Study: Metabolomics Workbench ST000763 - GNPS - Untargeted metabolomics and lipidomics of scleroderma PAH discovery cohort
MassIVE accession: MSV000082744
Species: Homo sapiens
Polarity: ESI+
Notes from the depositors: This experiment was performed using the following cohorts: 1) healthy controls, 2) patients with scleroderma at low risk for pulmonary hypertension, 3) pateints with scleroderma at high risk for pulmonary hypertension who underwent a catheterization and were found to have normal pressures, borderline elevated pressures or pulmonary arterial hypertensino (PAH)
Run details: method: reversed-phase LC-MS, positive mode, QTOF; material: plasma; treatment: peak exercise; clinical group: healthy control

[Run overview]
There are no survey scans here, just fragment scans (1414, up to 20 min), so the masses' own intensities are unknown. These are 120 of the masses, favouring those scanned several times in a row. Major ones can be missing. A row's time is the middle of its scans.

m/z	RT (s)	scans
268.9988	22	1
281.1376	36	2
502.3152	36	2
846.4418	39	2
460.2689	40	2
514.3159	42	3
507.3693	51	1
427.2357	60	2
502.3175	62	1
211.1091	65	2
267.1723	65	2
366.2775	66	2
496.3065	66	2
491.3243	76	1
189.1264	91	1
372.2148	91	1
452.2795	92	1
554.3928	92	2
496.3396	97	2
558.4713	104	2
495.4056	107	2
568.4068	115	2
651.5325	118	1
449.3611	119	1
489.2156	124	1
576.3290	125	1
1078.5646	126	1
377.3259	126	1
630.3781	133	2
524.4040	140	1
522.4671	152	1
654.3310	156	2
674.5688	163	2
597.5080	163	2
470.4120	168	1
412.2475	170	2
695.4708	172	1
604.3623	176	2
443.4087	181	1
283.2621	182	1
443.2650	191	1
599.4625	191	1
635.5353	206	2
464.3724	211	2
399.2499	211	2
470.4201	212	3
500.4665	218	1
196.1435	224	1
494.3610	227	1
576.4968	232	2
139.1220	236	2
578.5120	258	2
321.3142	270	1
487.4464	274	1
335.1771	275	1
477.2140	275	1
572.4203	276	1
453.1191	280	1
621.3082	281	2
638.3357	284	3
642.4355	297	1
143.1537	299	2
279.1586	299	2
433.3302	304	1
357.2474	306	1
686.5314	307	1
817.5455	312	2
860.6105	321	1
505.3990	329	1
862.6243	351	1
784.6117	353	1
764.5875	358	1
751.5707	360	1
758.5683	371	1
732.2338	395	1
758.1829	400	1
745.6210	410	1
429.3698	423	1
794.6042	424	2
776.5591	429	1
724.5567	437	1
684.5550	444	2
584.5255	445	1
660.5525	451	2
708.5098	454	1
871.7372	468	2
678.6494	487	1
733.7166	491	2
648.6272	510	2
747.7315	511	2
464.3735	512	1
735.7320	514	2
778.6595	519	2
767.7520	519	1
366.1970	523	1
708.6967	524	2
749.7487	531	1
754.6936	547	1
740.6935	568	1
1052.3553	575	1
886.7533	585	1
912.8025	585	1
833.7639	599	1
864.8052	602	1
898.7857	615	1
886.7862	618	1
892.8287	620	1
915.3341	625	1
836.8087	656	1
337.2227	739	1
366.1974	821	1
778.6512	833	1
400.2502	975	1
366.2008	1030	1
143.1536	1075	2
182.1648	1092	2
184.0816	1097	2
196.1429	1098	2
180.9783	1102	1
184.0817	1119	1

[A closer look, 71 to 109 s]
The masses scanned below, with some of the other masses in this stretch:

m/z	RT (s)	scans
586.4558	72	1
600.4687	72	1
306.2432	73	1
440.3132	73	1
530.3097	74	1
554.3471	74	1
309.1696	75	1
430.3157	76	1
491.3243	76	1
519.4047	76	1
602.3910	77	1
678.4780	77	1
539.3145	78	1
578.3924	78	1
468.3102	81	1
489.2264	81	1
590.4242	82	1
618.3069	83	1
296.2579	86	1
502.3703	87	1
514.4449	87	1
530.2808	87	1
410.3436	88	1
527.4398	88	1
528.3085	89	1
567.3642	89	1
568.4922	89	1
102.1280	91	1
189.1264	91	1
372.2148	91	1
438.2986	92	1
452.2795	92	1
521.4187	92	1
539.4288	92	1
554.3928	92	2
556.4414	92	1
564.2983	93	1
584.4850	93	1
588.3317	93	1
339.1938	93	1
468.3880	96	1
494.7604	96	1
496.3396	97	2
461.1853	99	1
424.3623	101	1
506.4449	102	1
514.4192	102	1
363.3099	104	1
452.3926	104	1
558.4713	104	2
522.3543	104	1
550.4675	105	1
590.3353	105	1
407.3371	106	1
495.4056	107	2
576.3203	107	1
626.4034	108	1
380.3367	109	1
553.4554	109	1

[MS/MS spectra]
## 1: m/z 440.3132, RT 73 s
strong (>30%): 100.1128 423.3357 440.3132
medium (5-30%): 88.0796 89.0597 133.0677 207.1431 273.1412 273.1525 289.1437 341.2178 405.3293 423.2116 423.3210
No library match. Formula: undetermined. Low-mass fragments fit 100.1128 C6H14N+, 89.0597 C4H9O2+.

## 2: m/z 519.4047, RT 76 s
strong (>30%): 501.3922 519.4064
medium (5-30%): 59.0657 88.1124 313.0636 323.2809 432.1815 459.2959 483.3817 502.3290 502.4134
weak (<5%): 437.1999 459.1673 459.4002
Best ion formula, uncertain: C32H55O5+. A better scan would help confirm this.

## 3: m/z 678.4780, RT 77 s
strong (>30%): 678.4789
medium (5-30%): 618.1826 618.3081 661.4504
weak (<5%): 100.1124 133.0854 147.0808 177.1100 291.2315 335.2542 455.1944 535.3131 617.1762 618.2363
Likely formula C35H64O11 ([M+NH4]+, ion C35H68NO11+). Estimated probability 0.94.
Peak assignments: 678.4789 C35H68NO11+ (precursor); 661.4504 C35H65O11+ (loss of NH3); 535.3131 C26H47O11+; 291.2315 C19H31O2+; 147.0808 C10H11O+; 133.0854 C6H13O3+
Structure candidates for C35H64O11 [M+NH4]+, most likely first: 42% CCCCCCCCCc1ccc(OCCOCCOCCOCCOCCOCCOCCOCCOCCOCCO)cc1; 10% CCCCCCCCCc1ccccc1OCCOCCOCCOCCOCCOCCOCCOCCOCCOCCO; 6% CCCCCCC(C)(C)c1ccc(OCCOCCOCCOCCOCCOCCOCCOCCOCCOCCO)cc1; 5% CCC(C)CCC(CC)c1ccc(OCCOCCOCCOCCOCCOCCOCCOCCOCCOCCO)cc1; 4% CC(C)CCCCCCc1ccc(OCCOCCOCCOCCOCCOCCOCCOCCOCCOCCO)cc1; 33% other

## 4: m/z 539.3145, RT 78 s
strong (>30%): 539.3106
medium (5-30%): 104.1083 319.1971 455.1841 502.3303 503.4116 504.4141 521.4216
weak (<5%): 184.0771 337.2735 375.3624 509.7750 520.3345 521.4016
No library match. Formula: undetermined. Low-mass fragments fit 104.1083 C5H14NO+. Possible markers: 104.1083 (choline).

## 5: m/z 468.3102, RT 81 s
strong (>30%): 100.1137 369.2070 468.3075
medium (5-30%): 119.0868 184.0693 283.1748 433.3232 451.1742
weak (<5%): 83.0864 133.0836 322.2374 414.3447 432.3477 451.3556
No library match. Formula: undetermined. Low-mass fragments fit 119.0868 C9H11+, 83.0864 C6H11+.

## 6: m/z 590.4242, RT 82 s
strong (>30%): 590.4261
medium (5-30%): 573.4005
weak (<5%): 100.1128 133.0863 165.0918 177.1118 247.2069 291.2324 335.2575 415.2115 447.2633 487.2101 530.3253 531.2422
[M+NH4]+ of C31H56O9; a weak lead is CCCCCCCCCc1ccc(OCCOCCOCCOCCOCCOCCOCCOCCO)cc1 or something close to it. Estimated probability 0.52. Likely class: Phenol ethers.
Peak assignments: 590.4261 C31H60NO9+ (precursor); 573.4005 C31H57O9+ (loss of NH3); 291.2324 C19H31O2+; 247.2069 C17H27O+; 165.0918 C10H13O2+
Structure candidates for C31H56O9 [M+NH4]+, most likely first: 43% CCCCCCCCCc1ccc(OCCOCCOCCOCCOCCOCCOCCOCCO)cc1; 11% CCCCCCC(C)(C)c1ccc(OCCOCCOCCOCCOCCOCCOCCOCCO)cc1; 4% CCCCC(CCCC)c1ccc(OCCOCCOCCOCCOCCOCCOCCOCCO)cc1; 4% CCC(C)CCC(CC)c1ccc(OCCOCCOCCOCCOCCOCCOCCOCCO)cc1; 38% other

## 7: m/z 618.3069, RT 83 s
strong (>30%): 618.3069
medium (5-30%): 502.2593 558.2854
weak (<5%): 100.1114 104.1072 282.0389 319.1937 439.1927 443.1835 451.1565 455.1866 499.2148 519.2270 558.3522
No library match. Ranked ion formulas (unconfirmed): C36H44NO8+, score 0.11. Neutral losses: C2H4O2 to 558.2854. Low-mass fragments fit 104.1072 C5H14NO+, 100.1114 C6H14N+. Possible markers: 104.1072 (choline).

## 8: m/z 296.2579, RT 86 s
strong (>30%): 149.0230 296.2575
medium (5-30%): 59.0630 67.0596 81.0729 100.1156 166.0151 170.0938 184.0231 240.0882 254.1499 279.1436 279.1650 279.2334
Best ion formula, uncertain: C18H34NO2+.

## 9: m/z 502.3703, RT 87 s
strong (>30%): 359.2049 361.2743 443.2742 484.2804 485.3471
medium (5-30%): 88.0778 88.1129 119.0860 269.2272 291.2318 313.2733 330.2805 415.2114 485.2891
Best ion formula, uncertain: C27H52NO7+. A better scan would help confirm this.

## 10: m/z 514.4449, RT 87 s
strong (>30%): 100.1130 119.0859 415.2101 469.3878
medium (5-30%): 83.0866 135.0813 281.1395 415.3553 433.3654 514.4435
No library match. Formula: undetermined. Neutral losses: C2H7N to 469.3878. Low-mass fragments fit 135.0813 C9H11O+, 119.0859 C9H11+, 100.1130 C6H14N+, 83.0866 C6H11+.

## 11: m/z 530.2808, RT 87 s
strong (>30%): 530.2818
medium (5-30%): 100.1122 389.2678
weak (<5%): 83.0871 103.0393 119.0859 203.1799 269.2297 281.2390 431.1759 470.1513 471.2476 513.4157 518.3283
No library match. Formula: undetermined. Low-mass fragments fit 119.0859 C9H11+, 100.1122 C6H14N+.

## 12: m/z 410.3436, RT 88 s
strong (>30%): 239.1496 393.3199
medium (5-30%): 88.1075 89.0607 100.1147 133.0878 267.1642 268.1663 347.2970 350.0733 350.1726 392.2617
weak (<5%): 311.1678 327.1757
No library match. Formula: undetermined. Neutral losses: NH3 to 393.3199. Low-mass fragments fit 89.0607 C4H9O2+.

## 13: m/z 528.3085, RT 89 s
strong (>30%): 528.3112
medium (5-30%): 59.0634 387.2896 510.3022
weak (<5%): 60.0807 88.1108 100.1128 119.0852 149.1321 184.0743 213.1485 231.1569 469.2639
Best ion formula, uncertain: C27H47NO7P+. Estimated probability 0.74. Likely class: Glycerophospholipids. A better scan would help confirm this.
Peak assignments: 528.3112 C27H47NO7P+ (precursor); 510.3022 C27H45NO6P+ (loss of H2O); 387.2896 C25H39O3+; 213.1485 C12H21O3+; 184.0743 C5H15NO4P+; 149.1321 C11H17+; 119.0852 C9H11+; 100.1128 C6H14N+; 60.0807 C3H10N+

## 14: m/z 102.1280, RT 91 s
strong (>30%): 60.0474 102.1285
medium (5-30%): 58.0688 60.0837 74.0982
Best ion formula, uncertain: C6H16N+.

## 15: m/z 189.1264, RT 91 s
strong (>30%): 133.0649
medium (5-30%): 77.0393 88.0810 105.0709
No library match. Ranked ion formulas (unconfirmed): C13H17O+, score 0.47. Neutral losses: C4H8 to 133.0649. Low-mass fragments fit 105.0709 C8H9+, 77.0393 C6H5+.

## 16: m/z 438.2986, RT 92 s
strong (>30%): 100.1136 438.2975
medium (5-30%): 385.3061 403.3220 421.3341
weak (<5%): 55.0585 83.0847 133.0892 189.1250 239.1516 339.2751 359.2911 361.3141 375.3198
Best ion formula, uncertain: C21H45NO6P+. This spectrum alone may not be enough to confirm it.

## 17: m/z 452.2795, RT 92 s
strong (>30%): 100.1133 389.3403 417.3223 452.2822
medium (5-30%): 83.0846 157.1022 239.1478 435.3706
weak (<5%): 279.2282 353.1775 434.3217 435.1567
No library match. Formula: undetermined. Low-mass fragments fit 157.1022 C12H13+, 100.1133 C6H14N+, 83.0846 C6H11+.

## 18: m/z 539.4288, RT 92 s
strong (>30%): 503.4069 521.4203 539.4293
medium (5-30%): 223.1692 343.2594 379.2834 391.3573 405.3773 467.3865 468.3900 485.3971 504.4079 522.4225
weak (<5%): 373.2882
Best ion formula, uncertain: C32H59O6+. Estimated probability 0.66.
Peak assignments: 539.4293 C32H59O6+ (precursor); 521.4203 C32H57O5+ (loss of H2O); 503.4069 C32H55O4+ (loss of 2 H2O); 485.3971 C32H53O3+ (loss of 3 H2O); 467.3865 C32H51O2+; 391.3573 C26H47O2+; 379.2834 C23H39O4+; 223.1692 C14H23O2+
Structure candidates for C32H58O6 [M+H]+, most likely first: 13% 13,20-dioxodotriacontanedioic acid, O=C(O)CCCCCCCCCCCC(=O)CCCCCCC(=O)CCCCCCCCCCCC(=O)O; 87% other

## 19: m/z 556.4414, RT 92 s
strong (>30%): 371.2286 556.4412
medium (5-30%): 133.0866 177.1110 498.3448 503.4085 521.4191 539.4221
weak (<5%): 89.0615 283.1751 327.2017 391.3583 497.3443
[M+NH4]+ of C28H58O9; a weak lead is Octaethylene glycol monododecyl ether, CCCCCCCCCCCCOCCOCCOCCOCCOCCOCCOCCOCCO or something close to it.

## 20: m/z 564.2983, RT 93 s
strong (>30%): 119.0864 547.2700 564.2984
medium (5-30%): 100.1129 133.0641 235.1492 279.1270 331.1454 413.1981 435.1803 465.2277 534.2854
Best ion formula, uncertain: C33H42NO7+. Estimated probability 0.57.
Peak assignments: 564.2984 C33H42NO7+ (precursor); 547.2700 C33H39O7+ (loss of NH3); 534.2854 C32H40NO6+ (loss of CH2O); 465.2277 C28H33O6+ (loss of C5H9NO); 435.1803 C26H27O6+; 413.1981 C24H29O6+; 279.1270 C18H17NO2+•; 235.1492 C18H19+; 133.0641 C9H9O+; 119.0864 C9H11+

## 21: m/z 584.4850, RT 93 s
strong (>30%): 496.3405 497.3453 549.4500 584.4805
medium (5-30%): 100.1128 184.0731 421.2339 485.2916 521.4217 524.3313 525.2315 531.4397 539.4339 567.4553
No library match. Formula: undetermined. Neutral losses: H2O + NH3 to 549.4500. Low-mass fragments fit 100.1128 C6H14N+.

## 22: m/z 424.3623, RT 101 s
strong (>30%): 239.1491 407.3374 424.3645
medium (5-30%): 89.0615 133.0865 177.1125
[M+NH4]+ of C22H46O6; probably Laureth-5, CCCCCCCCCCCCOCCOCCOCCOCCOCCO or a near isomer. Estimated probability 0.78. Likely class: Organooxygen compounds.
Peak assignments: 424.3645 C22H50NO6+ (precursor); 407.3374 C22H47O6+ (loss of NH3); 239.1491 C10H23O6+

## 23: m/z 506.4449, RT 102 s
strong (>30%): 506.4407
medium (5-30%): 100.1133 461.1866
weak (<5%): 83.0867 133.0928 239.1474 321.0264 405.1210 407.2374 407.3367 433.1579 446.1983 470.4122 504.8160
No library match. Formula: undetermined. Low-mass fragments fit 100.1133 C6H14N+, 83.0867 C6H11+.

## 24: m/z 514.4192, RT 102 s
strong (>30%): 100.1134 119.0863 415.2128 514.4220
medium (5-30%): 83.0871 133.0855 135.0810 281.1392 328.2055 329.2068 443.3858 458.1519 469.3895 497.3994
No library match. Formula: undetermined. Low-mass fragments fit 119.0863 C9H11+, 100.1134 C6H14N+.

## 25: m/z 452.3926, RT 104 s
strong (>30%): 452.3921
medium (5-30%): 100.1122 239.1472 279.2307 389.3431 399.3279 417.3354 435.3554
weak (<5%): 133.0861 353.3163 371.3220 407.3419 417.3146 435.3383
Best ion formula, uncertain: C24H54NO6+. A better scan would help confirm this.

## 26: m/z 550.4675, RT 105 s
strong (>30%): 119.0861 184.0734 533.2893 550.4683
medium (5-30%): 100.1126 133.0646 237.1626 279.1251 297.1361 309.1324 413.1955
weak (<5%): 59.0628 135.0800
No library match. Formula: undetermined. Low-mass fragments fit 119.0861 C9H11+, 100.1126 C6H14N+.

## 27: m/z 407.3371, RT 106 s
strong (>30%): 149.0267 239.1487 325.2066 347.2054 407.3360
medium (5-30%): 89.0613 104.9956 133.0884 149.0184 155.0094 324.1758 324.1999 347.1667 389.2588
The ion is C22H47O6+. A better scan would help confirm this.

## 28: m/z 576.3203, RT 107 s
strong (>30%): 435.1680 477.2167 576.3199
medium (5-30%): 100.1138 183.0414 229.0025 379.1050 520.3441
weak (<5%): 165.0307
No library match. Ranked ion formulas (unconfirmed): C28H52NO7P2+, score 0.15.

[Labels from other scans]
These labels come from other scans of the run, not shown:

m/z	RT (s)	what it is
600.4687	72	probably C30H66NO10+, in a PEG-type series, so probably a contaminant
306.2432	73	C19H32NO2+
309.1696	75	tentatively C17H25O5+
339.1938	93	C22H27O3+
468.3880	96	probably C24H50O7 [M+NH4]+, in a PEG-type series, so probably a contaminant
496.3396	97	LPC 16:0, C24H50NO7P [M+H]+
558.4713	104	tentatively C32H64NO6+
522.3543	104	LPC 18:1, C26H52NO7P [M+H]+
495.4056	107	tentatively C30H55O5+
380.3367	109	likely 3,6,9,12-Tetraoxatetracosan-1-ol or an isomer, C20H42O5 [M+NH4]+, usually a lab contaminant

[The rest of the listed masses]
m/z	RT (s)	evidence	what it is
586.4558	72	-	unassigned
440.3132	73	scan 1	unassigned
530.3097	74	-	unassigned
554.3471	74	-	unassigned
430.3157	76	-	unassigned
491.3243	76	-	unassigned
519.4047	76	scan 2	tentatively C32H55O5+
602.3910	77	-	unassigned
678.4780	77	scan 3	probably C35H64O11 [M+NH4]+
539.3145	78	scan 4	unassigned
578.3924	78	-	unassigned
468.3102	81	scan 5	unassigned
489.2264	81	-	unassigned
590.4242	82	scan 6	tentatively CCCCCCCCCc1ccc(OCCOCCOCCOCCOCCOCCOCCOCCO)cc1 or an isomer, C31H56O9 [M+NH4]+, usually a lab contaminant
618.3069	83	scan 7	unassigned
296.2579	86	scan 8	tentatively C18H34NO2+
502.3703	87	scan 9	tentatively C27H52NO7+
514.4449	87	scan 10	unassigned
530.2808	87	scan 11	unassigned
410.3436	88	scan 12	unassigned
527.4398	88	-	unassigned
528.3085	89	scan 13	tentatively C27H47NO7P+
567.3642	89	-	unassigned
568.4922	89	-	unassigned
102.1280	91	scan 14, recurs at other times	tentatively C6H16N+ (perhaps background, or a peak's tail)
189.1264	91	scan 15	unassigned
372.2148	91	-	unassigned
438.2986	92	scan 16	tentatively C21H45NO6P+
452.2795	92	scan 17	unassigned
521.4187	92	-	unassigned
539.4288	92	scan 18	tentatively C32H59O6+
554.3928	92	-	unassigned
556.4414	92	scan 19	tentatively Octaethylene glycol monododecyl ether or an isomer, C28H58O9 [M+NH4]+, usually a lab contaminant
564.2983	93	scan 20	tentatively C33H42NO7+
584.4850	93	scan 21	unassigned
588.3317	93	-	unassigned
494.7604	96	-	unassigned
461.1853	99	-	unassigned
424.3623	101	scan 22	likely Laureth-5 or an isomer, C22H46O6 [M+NH4]+, usually a lab contaminant
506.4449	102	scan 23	unassigned
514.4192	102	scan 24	unassigned
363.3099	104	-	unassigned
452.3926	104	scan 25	tentatively C24H54NO6+
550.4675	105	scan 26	unassigned
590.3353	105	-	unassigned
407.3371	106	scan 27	probably C22H47O6+
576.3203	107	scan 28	unassigned
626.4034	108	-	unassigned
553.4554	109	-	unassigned